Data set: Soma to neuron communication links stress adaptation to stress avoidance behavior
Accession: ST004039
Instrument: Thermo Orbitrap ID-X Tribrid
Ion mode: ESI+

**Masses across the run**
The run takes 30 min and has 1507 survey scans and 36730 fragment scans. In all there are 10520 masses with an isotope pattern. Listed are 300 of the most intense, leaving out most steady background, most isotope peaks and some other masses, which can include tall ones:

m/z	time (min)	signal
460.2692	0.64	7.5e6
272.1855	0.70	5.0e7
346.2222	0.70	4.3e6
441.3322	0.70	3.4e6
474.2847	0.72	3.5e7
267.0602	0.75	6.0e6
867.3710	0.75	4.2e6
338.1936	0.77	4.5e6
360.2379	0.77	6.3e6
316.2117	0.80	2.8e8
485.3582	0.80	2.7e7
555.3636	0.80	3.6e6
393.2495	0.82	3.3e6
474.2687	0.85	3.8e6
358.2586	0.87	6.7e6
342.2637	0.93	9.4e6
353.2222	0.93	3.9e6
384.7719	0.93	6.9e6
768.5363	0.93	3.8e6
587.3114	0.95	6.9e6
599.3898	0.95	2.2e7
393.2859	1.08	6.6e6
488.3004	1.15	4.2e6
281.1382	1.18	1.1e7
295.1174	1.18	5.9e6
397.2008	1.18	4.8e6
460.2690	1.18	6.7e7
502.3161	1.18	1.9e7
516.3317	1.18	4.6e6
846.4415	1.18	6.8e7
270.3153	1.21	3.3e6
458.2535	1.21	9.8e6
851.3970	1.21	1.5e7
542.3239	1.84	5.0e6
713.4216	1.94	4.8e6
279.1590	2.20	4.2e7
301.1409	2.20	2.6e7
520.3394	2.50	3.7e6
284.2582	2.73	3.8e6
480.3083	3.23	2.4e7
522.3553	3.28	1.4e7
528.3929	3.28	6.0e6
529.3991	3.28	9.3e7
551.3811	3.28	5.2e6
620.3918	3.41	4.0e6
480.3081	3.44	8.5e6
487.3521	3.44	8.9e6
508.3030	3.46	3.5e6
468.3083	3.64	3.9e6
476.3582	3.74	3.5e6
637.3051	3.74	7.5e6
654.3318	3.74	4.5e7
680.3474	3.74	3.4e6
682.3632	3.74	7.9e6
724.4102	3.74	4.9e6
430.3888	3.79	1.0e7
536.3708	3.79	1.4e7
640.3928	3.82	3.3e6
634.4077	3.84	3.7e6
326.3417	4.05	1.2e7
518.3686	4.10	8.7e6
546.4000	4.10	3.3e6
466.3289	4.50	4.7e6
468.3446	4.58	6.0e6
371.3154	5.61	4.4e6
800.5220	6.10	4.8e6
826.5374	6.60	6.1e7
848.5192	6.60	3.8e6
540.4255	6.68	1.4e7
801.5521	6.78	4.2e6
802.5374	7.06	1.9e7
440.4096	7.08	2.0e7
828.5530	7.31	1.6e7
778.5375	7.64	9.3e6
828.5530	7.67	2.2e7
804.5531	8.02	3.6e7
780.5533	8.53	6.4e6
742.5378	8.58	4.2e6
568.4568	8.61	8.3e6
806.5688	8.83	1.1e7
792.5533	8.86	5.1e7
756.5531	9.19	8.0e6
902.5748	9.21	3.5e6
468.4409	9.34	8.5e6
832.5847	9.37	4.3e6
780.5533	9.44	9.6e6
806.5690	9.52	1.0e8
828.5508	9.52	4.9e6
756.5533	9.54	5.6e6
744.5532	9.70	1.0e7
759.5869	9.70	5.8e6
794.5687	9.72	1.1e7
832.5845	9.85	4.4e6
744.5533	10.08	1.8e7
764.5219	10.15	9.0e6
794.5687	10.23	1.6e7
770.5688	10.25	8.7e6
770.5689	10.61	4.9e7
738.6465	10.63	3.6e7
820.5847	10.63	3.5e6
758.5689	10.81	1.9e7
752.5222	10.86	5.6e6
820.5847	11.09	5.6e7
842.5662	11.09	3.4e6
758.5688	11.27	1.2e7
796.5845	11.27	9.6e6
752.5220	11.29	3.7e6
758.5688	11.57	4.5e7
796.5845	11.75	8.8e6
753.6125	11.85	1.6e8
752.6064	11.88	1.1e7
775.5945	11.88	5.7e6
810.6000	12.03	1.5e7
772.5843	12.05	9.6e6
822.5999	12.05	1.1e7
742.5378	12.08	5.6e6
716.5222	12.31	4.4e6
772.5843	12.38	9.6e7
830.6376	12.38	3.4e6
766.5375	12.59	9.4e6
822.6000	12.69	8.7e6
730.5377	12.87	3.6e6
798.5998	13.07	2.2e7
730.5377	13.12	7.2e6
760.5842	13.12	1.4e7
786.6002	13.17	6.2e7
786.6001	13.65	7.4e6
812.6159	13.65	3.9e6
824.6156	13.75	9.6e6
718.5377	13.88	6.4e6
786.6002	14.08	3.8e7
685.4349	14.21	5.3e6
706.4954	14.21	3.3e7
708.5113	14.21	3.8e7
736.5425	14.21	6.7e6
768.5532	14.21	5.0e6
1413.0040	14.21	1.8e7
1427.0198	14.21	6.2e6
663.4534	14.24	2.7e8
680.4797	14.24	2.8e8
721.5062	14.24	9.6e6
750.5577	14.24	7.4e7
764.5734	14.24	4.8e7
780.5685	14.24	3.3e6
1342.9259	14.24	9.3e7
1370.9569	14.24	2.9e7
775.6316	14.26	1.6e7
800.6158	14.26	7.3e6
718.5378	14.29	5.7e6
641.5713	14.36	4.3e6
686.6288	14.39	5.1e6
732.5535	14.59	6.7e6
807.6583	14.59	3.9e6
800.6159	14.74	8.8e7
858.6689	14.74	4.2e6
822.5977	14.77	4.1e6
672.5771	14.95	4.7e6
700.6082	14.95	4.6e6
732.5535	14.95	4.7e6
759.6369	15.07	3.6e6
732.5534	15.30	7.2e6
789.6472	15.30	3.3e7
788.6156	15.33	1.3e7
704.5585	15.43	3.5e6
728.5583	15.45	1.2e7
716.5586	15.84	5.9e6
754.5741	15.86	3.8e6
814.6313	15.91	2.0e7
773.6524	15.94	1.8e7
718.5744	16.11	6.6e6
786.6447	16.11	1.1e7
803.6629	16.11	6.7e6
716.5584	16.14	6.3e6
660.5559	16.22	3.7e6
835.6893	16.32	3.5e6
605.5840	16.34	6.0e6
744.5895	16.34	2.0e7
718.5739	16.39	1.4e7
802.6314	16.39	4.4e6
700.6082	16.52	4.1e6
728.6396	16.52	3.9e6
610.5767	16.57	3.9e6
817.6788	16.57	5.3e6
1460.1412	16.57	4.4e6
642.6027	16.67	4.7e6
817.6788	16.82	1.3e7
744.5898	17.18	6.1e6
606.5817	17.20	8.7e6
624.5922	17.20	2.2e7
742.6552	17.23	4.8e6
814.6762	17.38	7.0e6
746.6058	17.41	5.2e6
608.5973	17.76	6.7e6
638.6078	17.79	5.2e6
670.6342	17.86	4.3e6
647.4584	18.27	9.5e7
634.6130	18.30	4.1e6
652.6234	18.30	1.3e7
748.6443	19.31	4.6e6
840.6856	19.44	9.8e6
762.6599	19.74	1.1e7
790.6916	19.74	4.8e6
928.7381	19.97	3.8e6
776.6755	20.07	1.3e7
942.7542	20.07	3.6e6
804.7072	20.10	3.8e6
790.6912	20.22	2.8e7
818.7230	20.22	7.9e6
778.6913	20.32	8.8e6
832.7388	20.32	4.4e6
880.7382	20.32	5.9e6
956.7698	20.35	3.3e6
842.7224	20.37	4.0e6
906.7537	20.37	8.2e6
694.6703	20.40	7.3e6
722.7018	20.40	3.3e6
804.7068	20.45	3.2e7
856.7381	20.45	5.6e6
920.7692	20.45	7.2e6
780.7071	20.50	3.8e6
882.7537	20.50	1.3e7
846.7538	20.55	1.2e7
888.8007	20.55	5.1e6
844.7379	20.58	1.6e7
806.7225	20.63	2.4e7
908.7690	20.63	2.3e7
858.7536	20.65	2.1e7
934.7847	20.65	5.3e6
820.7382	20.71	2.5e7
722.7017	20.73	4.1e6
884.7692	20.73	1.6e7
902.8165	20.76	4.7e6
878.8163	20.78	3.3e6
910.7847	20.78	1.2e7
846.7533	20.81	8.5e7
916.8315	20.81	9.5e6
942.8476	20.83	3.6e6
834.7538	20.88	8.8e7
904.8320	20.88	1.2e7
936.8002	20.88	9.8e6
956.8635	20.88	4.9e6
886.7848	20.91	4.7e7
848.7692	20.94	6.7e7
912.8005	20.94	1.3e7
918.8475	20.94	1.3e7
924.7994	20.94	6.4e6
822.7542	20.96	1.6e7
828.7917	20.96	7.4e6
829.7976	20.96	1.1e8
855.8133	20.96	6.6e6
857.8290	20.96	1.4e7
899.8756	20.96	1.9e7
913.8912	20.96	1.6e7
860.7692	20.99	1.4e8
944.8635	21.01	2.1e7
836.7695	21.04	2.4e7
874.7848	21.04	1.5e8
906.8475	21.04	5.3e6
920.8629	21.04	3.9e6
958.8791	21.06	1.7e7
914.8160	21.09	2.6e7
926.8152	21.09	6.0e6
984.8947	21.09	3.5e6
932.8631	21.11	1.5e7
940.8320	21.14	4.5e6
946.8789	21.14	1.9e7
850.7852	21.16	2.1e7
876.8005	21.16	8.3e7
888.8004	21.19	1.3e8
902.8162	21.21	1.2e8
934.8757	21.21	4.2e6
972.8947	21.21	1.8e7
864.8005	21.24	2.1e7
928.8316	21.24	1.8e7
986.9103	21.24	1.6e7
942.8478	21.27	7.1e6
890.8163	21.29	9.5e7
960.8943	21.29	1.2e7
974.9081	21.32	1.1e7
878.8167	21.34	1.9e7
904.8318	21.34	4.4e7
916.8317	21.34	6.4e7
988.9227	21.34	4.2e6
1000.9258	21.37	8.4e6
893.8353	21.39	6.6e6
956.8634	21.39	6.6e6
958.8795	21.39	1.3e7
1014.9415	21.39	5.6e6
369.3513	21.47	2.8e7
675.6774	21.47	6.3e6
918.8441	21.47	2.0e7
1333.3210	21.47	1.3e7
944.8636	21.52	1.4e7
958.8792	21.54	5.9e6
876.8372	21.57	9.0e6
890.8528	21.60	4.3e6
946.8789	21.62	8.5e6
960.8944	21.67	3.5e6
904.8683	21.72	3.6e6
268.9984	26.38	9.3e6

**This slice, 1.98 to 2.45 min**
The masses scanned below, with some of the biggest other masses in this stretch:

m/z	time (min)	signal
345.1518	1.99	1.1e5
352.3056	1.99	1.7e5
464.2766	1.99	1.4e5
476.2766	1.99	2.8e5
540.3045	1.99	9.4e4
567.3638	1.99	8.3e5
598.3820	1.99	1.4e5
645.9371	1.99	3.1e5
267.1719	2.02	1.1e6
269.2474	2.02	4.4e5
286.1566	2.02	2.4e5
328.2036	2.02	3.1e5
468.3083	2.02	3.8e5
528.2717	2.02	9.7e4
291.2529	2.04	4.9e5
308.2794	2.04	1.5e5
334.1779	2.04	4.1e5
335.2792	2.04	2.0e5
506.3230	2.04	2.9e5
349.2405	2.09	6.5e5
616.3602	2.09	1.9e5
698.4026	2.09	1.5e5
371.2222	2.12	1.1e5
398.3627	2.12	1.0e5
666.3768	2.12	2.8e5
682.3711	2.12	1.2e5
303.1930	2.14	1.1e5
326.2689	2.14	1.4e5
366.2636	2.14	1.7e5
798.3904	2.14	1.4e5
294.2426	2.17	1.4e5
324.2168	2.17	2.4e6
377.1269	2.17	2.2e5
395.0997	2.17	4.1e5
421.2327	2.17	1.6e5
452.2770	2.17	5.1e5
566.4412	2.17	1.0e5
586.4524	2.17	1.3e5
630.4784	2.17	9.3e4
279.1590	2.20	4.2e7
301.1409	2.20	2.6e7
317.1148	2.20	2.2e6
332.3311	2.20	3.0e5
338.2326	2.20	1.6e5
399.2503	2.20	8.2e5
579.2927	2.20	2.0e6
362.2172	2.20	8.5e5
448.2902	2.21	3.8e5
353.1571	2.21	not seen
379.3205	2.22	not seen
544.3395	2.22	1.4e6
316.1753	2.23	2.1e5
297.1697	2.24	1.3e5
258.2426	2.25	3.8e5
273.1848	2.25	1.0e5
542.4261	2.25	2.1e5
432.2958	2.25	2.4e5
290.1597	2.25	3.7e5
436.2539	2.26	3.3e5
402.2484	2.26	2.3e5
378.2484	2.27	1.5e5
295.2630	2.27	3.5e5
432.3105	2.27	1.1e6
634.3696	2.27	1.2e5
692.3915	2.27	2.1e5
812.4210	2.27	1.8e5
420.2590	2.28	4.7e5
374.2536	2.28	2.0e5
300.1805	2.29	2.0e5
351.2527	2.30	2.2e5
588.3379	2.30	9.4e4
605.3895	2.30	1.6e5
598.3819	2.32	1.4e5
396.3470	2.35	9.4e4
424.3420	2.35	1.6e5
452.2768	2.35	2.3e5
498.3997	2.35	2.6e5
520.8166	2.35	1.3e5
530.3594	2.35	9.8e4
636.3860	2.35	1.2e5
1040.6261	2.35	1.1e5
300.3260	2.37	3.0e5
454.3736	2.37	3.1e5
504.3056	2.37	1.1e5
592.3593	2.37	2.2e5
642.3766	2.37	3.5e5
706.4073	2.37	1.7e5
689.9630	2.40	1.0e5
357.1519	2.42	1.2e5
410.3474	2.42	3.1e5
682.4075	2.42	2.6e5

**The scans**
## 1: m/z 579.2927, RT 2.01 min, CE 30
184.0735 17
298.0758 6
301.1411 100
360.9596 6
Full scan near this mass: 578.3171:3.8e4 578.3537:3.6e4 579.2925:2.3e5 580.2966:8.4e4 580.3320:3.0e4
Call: The ion is C32H44NaO8+.
Peaks:
  301.1411 C16H22NaO4+

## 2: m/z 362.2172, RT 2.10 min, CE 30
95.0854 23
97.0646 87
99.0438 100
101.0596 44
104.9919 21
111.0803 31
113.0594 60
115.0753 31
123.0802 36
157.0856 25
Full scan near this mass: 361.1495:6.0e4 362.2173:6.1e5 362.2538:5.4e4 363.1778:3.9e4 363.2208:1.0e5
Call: The ion is C17H32NO7+.
Peaks:
  95.0854 C7H11+
  97.0646 C6H9O+
  99.0438 C5H7O2+
  101.0596 C5H9O2+
  111.0803 C7H11O+
  113.0594 C6H9O2+
  115.0753 C6H11O2+
  123.0802 C8H11O+
  157.0856 C8H13O3+

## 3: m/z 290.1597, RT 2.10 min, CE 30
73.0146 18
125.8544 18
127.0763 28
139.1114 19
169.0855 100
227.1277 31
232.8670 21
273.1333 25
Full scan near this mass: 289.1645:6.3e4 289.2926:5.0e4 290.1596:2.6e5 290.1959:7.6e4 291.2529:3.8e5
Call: Ion C13H24NO6+, likely [M+NH4]+ of C13H20O6; structure open.
Peaks:
  139.1114 C9H15O+
  169.0855 C9H13O3+
  227.1277 C12H19O4+
  273.1333 C13H21O6+

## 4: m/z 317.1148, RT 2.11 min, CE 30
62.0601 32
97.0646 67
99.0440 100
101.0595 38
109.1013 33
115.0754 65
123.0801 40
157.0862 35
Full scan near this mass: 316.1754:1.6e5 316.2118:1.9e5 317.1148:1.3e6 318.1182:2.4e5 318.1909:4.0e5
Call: The ion is C16H22KO4+. Likely class: Benzene and substituted derivatives. Another ion of the same compound would help confirm this.
Peaks:
  97.0646 C6H9O+
  99.0440 C5H7O2+
  101.0595 C5H9O2+
  109.1013 C8H13+
  115.0754 C6H11O2+
  123.0801 C8H11O+
  157.0862 C8H13O3+

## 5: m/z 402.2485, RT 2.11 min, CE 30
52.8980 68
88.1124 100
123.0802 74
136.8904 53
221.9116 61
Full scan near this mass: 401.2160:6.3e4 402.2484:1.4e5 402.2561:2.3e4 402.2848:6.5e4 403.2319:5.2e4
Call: Best ion formula, uncertain: C20H36NO7+. Another ion of the same compound would help confirm this. Some main peaks are unassigned, so the spectrum may be mixed. The spectrum may be mixed.

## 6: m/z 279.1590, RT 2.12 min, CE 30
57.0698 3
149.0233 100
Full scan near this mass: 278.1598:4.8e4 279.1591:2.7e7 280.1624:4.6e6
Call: Elutes with scan 4, and together they fit one molecule, C16H22O4, as [M+K]+ there and [M+H]+ here. The ion is then C16H23O4+.
Peaks:
  149.0233 C8H5O3+
Chance of each structure for C16H22O4 [M+H]+:
  Dibutyl phthalate, CCCCOC(=O)c1ccccc1C(=O)OCCCC (0.32)
  Butyl isobutyl phthalate, CCCCOC(=O)c1ccccc1C(=O)OCC(C)C (0.06)
  Octyl hydrogen phthalate, CCCCCCCCOC(=O)c1ccccc1C(=O)O (0.05)
  something else (0.57)

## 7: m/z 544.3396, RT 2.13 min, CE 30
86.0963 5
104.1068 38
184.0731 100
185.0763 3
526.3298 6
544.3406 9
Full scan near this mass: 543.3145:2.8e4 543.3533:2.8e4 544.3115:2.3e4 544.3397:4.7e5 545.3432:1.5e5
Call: [M+H]+ of LPC 20:4, C28H50NO7P (rule-based lipid annotation).
Peaks:
  86.0963 C5H12N+
  104.1068 C5H14NO+
  184.0731 C5H15NO4P+
  544.3406 C28H51NO7P+ precursor

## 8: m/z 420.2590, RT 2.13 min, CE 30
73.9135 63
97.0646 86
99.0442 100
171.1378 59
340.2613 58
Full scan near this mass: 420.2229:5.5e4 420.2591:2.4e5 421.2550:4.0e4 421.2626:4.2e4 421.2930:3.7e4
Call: Best ion formula, uncertain: C20H38NO8+. This scan alone may not settle the call.
Peaks:
  97.0646 C6H9O+
  99.0442 C5H7O2+
  171.1378 C10H19O2+

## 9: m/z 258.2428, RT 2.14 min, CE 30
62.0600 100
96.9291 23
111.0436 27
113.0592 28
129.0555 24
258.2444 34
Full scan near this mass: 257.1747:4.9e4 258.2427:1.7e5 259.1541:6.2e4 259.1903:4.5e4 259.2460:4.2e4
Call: N-acylethanolamine; NAE 13:0; C15H31NO2; [M+H]+.
Peaks:
  62.0600 C2H8NO+
  113.0592 C6H9O2+
  258.2444 C15H32NO2+ precursor

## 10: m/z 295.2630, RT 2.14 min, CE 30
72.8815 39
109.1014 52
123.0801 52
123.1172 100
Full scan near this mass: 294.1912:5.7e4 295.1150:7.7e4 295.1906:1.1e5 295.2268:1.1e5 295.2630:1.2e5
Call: The ion is C19H35O2+.
Peaks:
  109.1014 C8H13+
  123.0801 C8H11O+
  123.1172 C9H15+
Chance of each structure for C19H34O2 [M+H]+:
  methyl (2E,4E,6S)-4,6-dimethylhexadeca-2,4-dienoate, CCCCCCCCCCC(C)C=C(C)C=CC(=O)OC (0.17)
  CCCC(C)CC(C)CC(C)C1C(C)=C(C)C(=O)C1(C)O (0.05)
  something else (0.78)

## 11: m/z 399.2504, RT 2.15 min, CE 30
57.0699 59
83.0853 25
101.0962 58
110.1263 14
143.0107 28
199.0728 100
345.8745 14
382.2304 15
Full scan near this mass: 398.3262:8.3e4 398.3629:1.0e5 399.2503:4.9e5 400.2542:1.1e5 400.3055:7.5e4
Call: Level 3: C18H39O7P | [M+H]+ | Tri(butoxyethyl)phosphate or isomer | CCCCOCCOP(=O)(OCCOCCCC)OCCOCCCC. Belongs to Organic acids and derivatives / Organic phosphoric acids and derivatives.
Peaks:
  57.0699 C4H9+
  83.0853 C6H11+
  101.0962 C6H13O+
  143.0107 C2H8O5P+
  199.0728 C6H16O5P+

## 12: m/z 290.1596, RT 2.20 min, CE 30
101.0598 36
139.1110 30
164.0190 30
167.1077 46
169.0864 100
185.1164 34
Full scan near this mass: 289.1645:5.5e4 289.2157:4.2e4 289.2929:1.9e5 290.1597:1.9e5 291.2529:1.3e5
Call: The ion is C13H24NO6+.
Peaks:
  101.0598 C5H9O2+
  139.1110 C9H15O+
  164.0190 C4H6NO6+
  169.0864 C9H13O3+
  185.1164 C10H17O3+

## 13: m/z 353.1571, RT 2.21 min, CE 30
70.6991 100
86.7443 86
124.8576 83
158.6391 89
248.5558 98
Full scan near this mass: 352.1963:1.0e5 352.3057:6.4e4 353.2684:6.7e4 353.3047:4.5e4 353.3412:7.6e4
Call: Best ion formula, uncertain: C16H26NaO7+. Another ion of the same compound would help confirm this. Some main peaks are unassigned, so the spectrum may be mixed.

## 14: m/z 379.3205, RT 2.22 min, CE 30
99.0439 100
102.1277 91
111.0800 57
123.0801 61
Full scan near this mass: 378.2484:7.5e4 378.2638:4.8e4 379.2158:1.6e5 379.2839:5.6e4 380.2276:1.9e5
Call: The ion is C24H43O3+.
Peaks:
  99.0439 C5H7O2+
  111.0800 C7H11O+
  123.0801 C8H11O+
Chance of each structure for C24H42O3 [M+H]+:
  4-hydroxy-6-nonadecylpyran-2-one, CCCCCCCCCCCCCCCCCCCc1cc(O)cc(=O)o1 (0.09)
  CCCCCc1oc(CCCCCCCCCCCCC(=O)O)c(C)c1C (0.06)
  something else (0.85)

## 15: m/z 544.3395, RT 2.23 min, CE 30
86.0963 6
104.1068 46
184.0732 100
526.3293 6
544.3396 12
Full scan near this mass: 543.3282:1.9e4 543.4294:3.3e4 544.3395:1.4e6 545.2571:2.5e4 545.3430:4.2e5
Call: LPC 20:4, C28H50NO7P, [M+H]+; lysophosphatidylcholine by its class-specific fragments.
Peaks:
  86.0963 C5H12N+
  104.1068 C5H14NO+
  184.0732 C5H15NO4P+
  526.3293 C28H49NO6P+
  544.3396 C28H51NO7P+ precursor

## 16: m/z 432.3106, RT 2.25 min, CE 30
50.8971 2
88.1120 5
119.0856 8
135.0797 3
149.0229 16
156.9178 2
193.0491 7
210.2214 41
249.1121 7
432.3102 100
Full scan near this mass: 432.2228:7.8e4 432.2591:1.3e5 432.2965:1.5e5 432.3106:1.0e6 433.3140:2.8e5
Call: Best ion formula, uncertain: C26H42NO4+.
Peaks:
  88.1120 C5H14N+
  119.0856 C9H11+
  135.0797 C9H11O+
  149.0229 C8H5O3+
  193.0491 C10H9O4+
  210.2214 C14H28N+
  249.1121 C14H17O4+
  432.3102 C26H42NO4+ precursor

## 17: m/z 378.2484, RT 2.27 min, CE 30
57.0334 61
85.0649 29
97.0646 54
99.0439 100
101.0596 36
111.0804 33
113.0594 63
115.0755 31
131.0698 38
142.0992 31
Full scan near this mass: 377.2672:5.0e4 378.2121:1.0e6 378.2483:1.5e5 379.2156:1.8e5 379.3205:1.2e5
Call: The ion is C18H36NO7+.
Peaks:
  57.0334 C3H5O+
  85.0649 C5H9O+
  97.0646 C6H9O+
  99.0439 C5H7O2+
  101.0596 C5H9O2+
  111.0804 C7H11O+
  113.0594 C6H9O2+
  115.0755 C6H11O2+
  131.0698 C6H11O3+

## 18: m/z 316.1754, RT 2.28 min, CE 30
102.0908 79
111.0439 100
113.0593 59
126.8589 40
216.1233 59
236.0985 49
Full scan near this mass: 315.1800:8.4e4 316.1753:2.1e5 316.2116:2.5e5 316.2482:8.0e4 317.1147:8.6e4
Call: The ion is C15H26NO6+.
Peaks:
  111.0439 C6H7O2+
  113.0593 C6H9O2+
  216.1233 C10H18NO4+

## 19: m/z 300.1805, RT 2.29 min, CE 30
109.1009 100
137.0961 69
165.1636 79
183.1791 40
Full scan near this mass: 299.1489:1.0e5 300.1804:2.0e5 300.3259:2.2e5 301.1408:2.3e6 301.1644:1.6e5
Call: The ion is C15H26NO5+.
Peaks:
  109.1009 C8H13+
  137.0961 C9H13O+
  165.1636 C12H21+

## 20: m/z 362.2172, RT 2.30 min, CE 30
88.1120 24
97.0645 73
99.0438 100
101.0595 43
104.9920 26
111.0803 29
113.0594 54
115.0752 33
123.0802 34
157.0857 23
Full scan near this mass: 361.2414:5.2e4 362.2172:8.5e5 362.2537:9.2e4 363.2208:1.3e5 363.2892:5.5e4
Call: The ion is C17H32NO7+.
Peaks:
  97.0645 C6H9O+
  99.0438 C5H7O2+
  101.0595 C5H9O2+
  111.0803 C7H11O+
  113.0594 C6H9O2+
  115.0752 C6H11O2+
  123.0802 C8H11O+
  157.0857 C8H13O3+

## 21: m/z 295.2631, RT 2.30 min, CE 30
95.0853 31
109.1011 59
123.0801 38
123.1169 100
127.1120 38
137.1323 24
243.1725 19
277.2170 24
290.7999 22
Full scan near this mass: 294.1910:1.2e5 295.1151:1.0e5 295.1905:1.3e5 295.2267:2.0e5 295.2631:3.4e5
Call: The ion is C19H35O2+.
Peaks:
  95.0853 C7H11+
  109.1011 C8H13+
  123.0801 C8H11O+
  123.1169 C9H15+
  127.1120 C8H15O+
  137.1323 C10H17+

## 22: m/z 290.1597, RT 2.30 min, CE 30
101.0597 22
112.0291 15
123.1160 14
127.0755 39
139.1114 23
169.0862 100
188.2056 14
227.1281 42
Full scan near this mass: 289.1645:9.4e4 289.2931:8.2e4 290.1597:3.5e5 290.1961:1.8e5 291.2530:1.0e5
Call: The ion is C13H24NO6+.
Peaks:
  101.0597 C5H9O2+
  123.1160 C9H15+
  127.0755 C7H11O2+
  139.1114 C9H15O+
  169.0862 C9H13O3+
  227.1281 C12H19O4+

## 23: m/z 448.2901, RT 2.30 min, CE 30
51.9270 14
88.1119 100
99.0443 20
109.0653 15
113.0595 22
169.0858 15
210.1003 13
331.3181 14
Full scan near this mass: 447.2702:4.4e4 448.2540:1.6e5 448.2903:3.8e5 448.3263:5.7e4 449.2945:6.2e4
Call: By mass alone: 169.0858 C9H13O3+, 113.0595 C6H9O2+, 99.0443 C5H7O2+, 88.1119 C5H14N+.

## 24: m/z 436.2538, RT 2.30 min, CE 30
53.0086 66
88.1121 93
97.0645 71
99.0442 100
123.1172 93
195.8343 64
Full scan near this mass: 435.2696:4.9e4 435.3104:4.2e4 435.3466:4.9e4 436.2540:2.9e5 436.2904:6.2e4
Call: Best ion formula, uncertain: C20H38NO9+. Another ion of the same compound would help confirm this.
Peaks:
  88.1121 C5H14N+
  97.0645 C6H9O+
  99.0442 C5H7O2+
  123.1172 C9H15+

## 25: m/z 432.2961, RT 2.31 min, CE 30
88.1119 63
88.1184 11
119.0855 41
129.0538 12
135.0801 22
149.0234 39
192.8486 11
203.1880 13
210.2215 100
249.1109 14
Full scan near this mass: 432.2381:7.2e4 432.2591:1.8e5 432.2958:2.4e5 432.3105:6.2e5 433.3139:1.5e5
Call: Best ion formula, uncertain: C22H42NO7+. This scan alone may not settle the call. The spectrum may be mixed.
Peaks:
  88.1119 C5H14N+
  119.0855 C9H11+
  129.0538 C6H9O3+
  135.0801 C9H11O+
  149.0234 C8H5O3+
  210.2215 C14H28N+

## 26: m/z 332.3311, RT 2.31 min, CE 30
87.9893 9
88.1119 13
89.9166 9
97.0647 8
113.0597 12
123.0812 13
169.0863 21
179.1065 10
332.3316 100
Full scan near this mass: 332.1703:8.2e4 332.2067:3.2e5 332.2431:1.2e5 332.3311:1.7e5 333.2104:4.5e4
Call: The ion is C23H42N+. This scan alone may not settle the call. The spectrum may be mixed.

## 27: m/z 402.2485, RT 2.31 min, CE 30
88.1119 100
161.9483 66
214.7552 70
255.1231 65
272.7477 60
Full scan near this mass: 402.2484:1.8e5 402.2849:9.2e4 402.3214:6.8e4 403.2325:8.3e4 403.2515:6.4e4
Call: Best ion formula, uncertain: C20H36NO7+. Another ion of the same compound would help confirm this. Some main peaks are unassigned, so the spectrum may be mixed. The spectrum may be mixed.

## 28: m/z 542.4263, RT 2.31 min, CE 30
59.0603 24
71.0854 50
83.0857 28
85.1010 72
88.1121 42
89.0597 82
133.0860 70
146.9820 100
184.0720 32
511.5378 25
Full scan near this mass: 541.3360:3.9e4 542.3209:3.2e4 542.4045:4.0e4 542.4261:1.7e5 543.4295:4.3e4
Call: By mass alone: 133.0860 C6H13O3+, 89.0597 C4H9O2+, 88.1121 C5H14N+, 85.1010 C6H13+, 83.0857 C6H11+, 71.0854 C5H11+, 59.0603 C2H7N2+. Commonly read as 133.0860 (polyethylene glycol unit), 89.0597 (polyethylene glycol unit), though other structures fit.

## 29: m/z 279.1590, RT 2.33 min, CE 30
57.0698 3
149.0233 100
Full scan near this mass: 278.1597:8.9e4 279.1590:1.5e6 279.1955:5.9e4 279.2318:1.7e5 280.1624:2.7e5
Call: This mass peaks at the same time as that of scan 4, and together they fit one molecule, C16H22O4, as [M+K]+ there and [M+H]+ here. So this ion is probably C16H23O4+.
Peaks:
  149.0233 C8H5O3+
Chance of each structure for C16H22O4 [M+H]+:
  Dibutyl phthalate, CCCCOC(=O)c1ccccc1C(=O)OCCCC (0.32)
  Butyl isobutyl phthalate, CCCCOC(=O)c1ccccc1C(=O)OCC(C)C (0.07)
  Octyl hydrogen phthalate, CCCCCCCCOC(=O)c1ccccc1C(=O)O (0.06)
  Diisobutyl phthalate, CC(C)COC(=O)c1ccccc1C(=O)OCC(C)C (0.04)
  something else (0.51)

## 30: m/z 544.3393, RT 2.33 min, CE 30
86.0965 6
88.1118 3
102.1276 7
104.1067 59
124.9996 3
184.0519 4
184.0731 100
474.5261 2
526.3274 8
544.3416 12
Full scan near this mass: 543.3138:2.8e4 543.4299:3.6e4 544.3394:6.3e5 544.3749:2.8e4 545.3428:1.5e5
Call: Fragments are those of a lysophosphatidylcholine. Mass fits LPC 20:4, C28H50NO7P, as [M+H]+. Double-bond position and branching are not determined.
Peaks:
  86.0965 C5H12N+
  102.1276 C6H16N+
  104.1067 C5H14NO+
  184.0731 C5H15NO4P+
  526.3274 C28H49NO6P+
  544.3416 C28H51NO7P+ precursor

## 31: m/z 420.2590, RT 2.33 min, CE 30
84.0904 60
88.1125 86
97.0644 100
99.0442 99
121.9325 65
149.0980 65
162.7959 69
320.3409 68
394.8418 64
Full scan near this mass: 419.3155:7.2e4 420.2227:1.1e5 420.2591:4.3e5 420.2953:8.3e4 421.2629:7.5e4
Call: Best ion formula, uncertain: C20H38NO8+. This scan alone may not settle the call. Some main peaks are unassigned, so the spectrum may be mixed.

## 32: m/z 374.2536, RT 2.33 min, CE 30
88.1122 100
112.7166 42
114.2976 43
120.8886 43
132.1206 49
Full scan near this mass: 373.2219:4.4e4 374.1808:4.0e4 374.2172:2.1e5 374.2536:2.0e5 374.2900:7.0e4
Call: Best ion formula, uncertain: C19H36NO6+. This scan alone may not settle the call. Some main peaks are unassigned, so the spectrum may be mixed. The spectrum may be mixed.

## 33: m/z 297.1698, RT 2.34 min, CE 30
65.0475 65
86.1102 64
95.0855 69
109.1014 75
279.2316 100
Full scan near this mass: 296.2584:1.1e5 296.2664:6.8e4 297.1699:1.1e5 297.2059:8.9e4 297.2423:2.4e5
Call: Best ion formula, uncertain: C16H25O5+. Another ion of the same compound would help confirm this. The spectrum may be mixed.

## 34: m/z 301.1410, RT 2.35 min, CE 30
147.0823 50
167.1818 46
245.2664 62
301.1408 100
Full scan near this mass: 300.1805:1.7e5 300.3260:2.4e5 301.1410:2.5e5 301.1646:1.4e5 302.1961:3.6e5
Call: This mass peaks at the same time as that of scan 6, and the two masses fit one molecule, C16H22O4, as [M+H]+ there and [M+Na]+ here. That would make the ion C16H22NaO4+.

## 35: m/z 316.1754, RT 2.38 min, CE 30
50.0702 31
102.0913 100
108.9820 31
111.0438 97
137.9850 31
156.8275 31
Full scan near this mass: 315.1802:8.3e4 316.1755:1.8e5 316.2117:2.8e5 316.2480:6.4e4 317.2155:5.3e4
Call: Best ion formula, uncertain: C15H26NO6+. This scan alone may not settle the call. The spectrum may be mixed.
Peaks:
  102.0913 C5H12NO+
  111.0438 C6H7O2+

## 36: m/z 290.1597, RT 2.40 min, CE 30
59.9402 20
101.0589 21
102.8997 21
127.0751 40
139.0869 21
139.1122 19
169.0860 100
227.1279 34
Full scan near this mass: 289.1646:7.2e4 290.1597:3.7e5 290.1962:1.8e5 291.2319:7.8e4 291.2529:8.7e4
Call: The ion is C13H24NO6+.
Peaks:
  101.0589 C5H9O2+
  127.0751 C7H11O2+
  139.1122 C9H15O+
  169.0860 C9H13O3+
  227.1279 C12H19O4+

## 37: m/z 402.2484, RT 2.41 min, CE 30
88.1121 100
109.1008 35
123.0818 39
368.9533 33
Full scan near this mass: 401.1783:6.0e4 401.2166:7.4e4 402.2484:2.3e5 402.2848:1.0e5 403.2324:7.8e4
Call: Best ion formula, uncertain: C20H36NO7+. This scan alone may not settle the call. The spectrum may be mixed.
Peaks:
  88.1121 C5H14N+
  109.1008 C8H13+

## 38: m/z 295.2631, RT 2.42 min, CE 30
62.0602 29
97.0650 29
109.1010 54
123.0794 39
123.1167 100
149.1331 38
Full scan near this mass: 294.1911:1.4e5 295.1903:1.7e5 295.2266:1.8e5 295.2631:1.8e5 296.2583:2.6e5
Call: The ion is C19H35O2+.
Peaks:
  97.0650 C6H9O+
  109.1010 C8H13+
  123.0794 C8H11O+
  123.1167 C9H15+
  149.1331 C11H17+

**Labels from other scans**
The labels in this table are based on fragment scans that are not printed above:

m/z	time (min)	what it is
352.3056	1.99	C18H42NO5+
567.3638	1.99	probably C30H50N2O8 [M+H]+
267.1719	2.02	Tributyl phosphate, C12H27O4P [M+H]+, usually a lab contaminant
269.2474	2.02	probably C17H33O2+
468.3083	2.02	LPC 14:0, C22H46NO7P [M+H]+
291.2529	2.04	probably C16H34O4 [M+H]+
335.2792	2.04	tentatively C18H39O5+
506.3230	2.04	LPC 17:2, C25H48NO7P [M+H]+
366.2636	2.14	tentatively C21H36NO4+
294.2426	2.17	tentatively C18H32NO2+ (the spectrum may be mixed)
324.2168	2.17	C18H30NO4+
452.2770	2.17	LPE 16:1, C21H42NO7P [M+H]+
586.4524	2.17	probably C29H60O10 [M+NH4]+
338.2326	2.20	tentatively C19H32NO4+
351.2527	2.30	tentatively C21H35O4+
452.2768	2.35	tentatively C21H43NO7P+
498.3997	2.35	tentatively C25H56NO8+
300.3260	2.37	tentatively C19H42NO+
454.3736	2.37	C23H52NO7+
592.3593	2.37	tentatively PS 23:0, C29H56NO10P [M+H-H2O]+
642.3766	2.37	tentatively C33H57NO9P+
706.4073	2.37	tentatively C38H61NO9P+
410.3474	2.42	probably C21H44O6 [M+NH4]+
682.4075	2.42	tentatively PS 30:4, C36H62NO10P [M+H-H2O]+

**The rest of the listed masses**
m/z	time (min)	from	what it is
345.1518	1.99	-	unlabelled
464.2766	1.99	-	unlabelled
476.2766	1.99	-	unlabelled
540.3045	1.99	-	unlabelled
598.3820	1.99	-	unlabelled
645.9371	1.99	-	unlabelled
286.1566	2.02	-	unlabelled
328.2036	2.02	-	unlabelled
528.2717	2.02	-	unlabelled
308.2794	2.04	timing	probably [M+NH4]+ of the molecule that gives 291.2529 (C16H34O4)
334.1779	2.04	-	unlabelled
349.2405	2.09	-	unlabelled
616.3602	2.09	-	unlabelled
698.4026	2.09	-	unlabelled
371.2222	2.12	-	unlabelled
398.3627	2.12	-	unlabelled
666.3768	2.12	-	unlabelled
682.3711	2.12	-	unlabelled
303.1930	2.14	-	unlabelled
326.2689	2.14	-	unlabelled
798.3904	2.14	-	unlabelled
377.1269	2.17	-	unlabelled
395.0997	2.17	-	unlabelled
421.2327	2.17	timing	probably [M+Na]+ of the molecule that gives 399.2503 (tentatively Tri(butoxyethyl)phosphate or an isomer), usually a lab contaminant
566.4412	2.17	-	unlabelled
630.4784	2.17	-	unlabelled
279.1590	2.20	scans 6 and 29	probably C16H22O4 [M+H]+
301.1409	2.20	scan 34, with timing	probably [M+Na]+ of the molecule that gives 279.1590 (C16H22O4)
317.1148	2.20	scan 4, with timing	probably [M+K]+ of the molecule that gives 279.1590 (C16H22O4)
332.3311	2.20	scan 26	probably C23H42N+ (the spectrum may be mixed)
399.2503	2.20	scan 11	tentatively Tri(butoxyethyl)phosphate or an isomer, C18H39O7P [M+H]+, usually a lab contaminant
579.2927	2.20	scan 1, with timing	probably [2M+Na]+ of the molecule that gives 279.1590 (C16H22O4)
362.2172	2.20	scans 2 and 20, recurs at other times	C17H32NO7+ (perhaps background, or a peak's tail)
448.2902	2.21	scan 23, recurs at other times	unlabelled (perhaps background, or a peak's tail)
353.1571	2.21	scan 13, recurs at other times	tentatively C16H26NaO7+ (the spectrum may be mixed) (not in the survey scan, so doubtful) (perhaps background, or a peak's tail)
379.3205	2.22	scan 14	C24H43O3+ (not in the survey scan, so doubtful)
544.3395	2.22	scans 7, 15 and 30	LPC 20:4, C28H50NO7P [M+H]+
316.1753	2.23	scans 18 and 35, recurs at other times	C15H26NO6+ (perhaps background, or a peak's tail)
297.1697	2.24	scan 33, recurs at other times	tentatively C16H25O5+ (the spectrum may be mixed) (perhaps background, or a peak's tail)
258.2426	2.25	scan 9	NAE 13:0, C15H31NO2 [M+H]+
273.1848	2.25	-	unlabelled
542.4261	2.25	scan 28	unlabelled
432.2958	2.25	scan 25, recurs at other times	tentatively C22H42NO7+ (the spectrum may be mixed) (perhaps background, or a peak's tail)
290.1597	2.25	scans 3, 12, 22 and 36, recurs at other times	probably C13H20O6 [M+NH4]+ (perhaps background, or a peak's tail)
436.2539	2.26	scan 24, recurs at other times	tentatively C20H38NO9+ (perhaps background, or a peak's tail)
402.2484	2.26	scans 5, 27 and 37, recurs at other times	tentatively C20H36NO7+ (the spectrum may be mixed) (perhaps background, or a peak's tail)
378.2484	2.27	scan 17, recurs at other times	C18H36NO7+ (perhaps background, or a peak's tail)
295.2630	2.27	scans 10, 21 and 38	C19H35O2+
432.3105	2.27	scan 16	tentatively C26H42NO4+
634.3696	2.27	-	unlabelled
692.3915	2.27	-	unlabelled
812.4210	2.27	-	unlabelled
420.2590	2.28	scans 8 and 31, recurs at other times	tentatively C20H38NO8+ (perhaps background, or a peak's tail)
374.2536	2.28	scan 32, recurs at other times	tentatively C19H36NO6+ (the spectrum may be mixed) (perhaps background, or a peak's tail)
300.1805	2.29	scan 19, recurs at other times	C15H26NO5+ (perhaps background, or a peak's tail)
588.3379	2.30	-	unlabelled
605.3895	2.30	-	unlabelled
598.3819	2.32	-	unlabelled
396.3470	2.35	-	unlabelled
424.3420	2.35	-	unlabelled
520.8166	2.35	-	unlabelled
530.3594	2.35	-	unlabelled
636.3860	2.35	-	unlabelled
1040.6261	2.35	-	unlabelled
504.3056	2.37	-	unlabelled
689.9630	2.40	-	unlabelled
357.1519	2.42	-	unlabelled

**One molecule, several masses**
- At 2.04 min, 2 masses probably come from one molecule, C16H34O4: 291.2529 [M+H]+ and 308.2794 [M+NH4]+.
- At 2.20 min, 2 masses probably come from one molecule, tentatively Tri(butoxyethyl)phosphate or an isomer (C18H39O7P), usually a lab contaminant: 399.2503 [M+H]+ and 421.2327 [M+Na]+.
- At 2.20 min, 4 masses probably come from one molecule, C16H22O4: 279.1590 [M+H]+, 301.1409 [M+Na]+, 317.1148 [M+K]+ and 579.2927 [2M+Na]+.